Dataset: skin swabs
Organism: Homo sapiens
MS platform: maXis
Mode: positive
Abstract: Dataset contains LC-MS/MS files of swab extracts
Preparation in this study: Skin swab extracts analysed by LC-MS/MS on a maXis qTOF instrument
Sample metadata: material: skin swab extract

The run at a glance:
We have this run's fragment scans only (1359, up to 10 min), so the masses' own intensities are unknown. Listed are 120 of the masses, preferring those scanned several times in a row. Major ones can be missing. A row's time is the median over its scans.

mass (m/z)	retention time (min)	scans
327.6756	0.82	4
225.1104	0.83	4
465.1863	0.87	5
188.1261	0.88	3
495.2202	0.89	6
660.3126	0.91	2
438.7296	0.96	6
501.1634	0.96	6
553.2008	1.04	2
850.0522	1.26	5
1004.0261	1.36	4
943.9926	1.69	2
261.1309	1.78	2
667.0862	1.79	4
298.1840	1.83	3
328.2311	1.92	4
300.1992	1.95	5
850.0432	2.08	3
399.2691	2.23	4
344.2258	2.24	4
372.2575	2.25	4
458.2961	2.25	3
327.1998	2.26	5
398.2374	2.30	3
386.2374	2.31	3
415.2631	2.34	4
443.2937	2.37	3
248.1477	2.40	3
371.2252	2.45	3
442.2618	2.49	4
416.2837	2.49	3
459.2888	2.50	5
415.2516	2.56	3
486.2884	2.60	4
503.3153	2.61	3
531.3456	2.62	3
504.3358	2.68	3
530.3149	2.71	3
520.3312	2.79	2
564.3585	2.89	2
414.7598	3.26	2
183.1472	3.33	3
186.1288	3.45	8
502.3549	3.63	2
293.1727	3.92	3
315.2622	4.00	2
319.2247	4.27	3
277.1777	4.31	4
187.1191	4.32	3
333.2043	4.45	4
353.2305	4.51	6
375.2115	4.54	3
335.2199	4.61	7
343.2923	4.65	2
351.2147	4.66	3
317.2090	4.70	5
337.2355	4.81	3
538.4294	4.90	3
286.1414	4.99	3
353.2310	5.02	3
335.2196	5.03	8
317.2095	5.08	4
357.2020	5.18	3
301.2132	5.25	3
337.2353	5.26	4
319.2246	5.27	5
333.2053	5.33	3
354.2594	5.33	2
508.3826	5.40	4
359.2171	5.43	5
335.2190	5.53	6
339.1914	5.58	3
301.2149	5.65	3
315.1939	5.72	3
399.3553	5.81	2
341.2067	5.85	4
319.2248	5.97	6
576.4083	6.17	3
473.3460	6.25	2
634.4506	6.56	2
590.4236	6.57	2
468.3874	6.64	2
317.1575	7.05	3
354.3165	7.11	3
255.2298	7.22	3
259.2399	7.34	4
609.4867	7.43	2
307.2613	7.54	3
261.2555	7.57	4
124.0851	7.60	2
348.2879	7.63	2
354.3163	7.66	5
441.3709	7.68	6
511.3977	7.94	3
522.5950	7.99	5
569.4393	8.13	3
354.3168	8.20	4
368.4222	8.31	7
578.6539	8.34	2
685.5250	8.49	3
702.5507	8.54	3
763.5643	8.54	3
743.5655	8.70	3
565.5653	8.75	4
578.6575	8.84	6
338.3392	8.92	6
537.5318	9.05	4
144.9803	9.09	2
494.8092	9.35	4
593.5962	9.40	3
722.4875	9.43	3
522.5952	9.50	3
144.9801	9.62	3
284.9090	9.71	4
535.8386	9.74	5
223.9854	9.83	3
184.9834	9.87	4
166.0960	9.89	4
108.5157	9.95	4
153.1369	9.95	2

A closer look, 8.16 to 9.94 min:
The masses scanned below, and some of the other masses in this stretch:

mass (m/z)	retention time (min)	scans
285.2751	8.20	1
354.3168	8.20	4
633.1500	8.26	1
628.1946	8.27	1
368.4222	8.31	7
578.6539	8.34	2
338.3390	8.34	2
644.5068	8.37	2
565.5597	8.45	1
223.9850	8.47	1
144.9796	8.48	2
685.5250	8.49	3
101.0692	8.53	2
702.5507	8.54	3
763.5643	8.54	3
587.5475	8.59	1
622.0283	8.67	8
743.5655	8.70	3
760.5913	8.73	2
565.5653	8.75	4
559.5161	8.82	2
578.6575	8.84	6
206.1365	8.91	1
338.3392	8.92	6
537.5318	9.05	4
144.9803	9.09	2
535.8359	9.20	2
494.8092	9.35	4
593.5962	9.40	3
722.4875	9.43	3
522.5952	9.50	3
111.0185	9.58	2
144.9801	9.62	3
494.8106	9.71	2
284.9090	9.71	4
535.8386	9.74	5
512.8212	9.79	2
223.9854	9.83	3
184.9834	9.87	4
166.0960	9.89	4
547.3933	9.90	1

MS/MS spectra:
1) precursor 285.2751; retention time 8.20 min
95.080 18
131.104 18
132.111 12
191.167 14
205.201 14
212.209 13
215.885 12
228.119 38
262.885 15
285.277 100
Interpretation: Tentative composition C18H37O2+. A better scan would help confirm this. Much of the strong signal is not assigned to this ion.

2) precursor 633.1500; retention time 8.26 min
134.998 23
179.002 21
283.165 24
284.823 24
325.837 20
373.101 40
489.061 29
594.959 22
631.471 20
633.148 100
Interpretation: Tentative composition C27H30NaO16+. A better scan would help confirm this.

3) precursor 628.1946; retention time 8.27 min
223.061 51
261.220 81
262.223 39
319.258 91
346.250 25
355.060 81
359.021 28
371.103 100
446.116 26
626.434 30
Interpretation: Tentative composition C27H34NO16+. A better scan would help confirm this. Confidence 0.79.
Annotated peaks:
  446.116: C14H24NO15+
  359.021: C13H11O12+
  261.220: C18H29O+
  223.061: C11H11O5+

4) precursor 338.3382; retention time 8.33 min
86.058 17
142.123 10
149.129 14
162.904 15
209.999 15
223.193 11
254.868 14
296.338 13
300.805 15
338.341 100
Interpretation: Tentative composition C22H44NO+. A better scan would help confirm this.

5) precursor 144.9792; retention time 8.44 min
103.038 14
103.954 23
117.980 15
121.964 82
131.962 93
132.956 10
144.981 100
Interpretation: Reads as inorganic or metal-containing ion. Confidence 0.80.

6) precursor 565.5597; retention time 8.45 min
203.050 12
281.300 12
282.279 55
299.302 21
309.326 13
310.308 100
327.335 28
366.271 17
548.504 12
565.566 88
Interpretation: [M+H]+ of C36H72N2O2; a weak lead is N-[2-(hexadecanoylamino)ethyl]octadecanamide, CCCCCCCCCCCCCCCCCC(=O)NCCNC(=O)CCCCCCCCCCCCCCC or something close to it. A better scan would help confirm this. Confidence 0.69.
Annotated peaks:
  565.566: C36H73N2O2+ (precursor)
  327.335: C20H43N2O+
  310.308: C20H40NO+
  309.326: C20H41N2+
  299.302: C18H39N2O+
  282.279: C18H36NO+

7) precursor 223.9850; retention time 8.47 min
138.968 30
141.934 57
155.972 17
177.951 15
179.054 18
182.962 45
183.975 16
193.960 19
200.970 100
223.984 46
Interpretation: Reads as inorganic or metal-containing ion. A better scan would help confirm this. Confidence 0.55.

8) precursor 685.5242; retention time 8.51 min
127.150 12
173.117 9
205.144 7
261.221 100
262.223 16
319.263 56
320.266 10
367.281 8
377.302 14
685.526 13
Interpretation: Low-mass fragments fit 127.150 C9H19+.

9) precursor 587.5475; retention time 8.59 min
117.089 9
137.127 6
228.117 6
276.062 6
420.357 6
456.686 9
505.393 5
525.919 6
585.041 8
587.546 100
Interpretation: Ion formula C36H72N2NaO2+; adduct and structure open. Another ion of the same compound would help confirm this.

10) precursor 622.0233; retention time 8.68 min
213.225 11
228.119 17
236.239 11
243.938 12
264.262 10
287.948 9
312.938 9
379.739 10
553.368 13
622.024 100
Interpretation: No confident match or formula.

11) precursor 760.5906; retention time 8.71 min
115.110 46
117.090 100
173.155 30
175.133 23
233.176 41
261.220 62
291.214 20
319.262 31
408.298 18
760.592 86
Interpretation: A weak lead: PC 34:1, C42H82NO8P, [M+H]+. A better scan would help confirm this. Confidence 0.59.
Annotated peaks:
  760.592: C42H83NO8P+ (precursor)
  319.262: C21H35O2+
  291.214: C15H31O5+
  261.220: C18H29O+
  233.176: C12H25O4+
  175.133: C9H19O3+
  173.155: C10H21O2+
  117.090: C6H13O2+
  115.110: C7H15O+

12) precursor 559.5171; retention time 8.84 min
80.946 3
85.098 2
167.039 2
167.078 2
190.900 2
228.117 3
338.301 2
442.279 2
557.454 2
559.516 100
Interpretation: Ion formula C34H68N2NaO2+; adduct and structure open. Another ion of the same compound would help confirm this.

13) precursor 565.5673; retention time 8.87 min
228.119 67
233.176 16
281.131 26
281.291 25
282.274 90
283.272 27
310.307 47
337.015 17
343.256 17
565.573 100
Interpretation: Ion formula C36H73N2O2+; adduct and structure open. A better scan would help confirm this.

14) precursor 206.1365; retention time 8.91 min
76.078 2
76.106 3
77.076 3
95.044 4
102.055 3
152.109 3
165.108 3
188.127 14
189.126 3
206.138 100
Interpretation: Tentative composition C9H20NO4+. A better scan would help confirm this.

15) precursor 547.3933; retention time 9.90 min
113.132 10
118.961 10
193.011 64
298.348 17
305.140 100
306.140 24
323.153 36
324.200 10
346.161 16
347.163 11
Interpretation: C33H55O6+; most likely C33H54O6 as [M+H]+. No structure assigned. A better scan would help confirm this. Confidence 0.88.
Annotated peaks:
  305.140: C17H21O5+
  193.011: C9H5O5+
  113.132: C8H17+

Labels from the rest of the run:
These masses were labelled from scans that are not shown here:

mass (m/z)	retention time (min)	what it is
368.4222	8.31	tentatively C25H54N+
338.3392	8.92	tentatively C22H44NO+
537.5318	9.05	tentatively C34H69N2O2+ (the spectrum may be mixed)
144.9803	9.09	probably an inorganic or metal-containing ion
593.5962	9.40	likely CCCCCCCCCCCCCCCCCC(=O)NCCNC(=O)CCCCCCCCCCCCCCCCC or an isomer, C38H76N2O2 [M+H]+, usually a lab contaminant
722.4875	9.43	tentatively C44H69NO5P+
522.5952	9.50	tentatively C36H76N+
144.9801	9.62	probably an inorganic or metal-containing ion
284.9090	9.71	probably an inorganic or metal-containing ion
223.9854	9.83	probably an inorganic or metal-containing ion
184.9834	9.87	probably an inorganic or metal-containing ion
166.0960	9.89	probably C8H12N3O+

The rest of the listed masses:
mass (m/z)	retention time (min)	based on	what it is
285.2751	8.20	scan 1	tentatively C18H37O2+ (the spectrum may be mixed)
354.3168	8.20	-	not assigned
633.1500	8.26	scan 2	tentatively C27H30NaO16+
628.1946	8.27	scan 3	tentatively C27H34NO16+
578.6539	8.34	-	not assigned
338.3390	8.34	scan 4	tentatively C22H44NO+
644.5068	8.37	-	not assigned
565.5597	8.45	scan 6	tentatively N-[2-(hexadecanoylamino)ethyl]octadecanamide or an isomer, C36H72N2O2 [M+H]+, usually a lab contaminant
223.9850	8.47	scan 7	probably an inorganic or metal-containing ion
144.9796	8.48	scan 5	probably an inorganic or metal-containing ion
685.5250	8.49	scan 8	not assigned
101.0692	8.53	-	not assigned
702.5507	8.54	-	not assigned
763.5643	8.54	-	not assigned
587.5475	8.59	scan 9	probably C36H72N2NaO2+
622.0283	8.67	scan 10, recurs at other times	not assigned (perhaps background, or a peak's tail)
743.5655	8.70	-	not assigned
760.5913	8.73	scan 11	tentatively PC 34:1, C42H82NO8P [M+H]+
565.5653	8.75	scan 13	probably C36H73N2O2+
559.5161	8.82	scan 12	probably C34H68N2NaO2+
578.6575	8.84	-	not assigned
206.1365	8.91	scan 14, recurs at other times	tentatively C9H20NO4+ (perhaps background, or a peak's tail)
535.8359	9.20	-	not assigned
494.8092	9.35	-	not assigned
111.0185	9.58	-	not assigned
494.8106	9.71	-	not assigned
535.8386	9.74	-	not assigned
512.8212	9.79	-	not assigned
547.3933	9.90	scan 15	probably C33H54O6 [M+H]+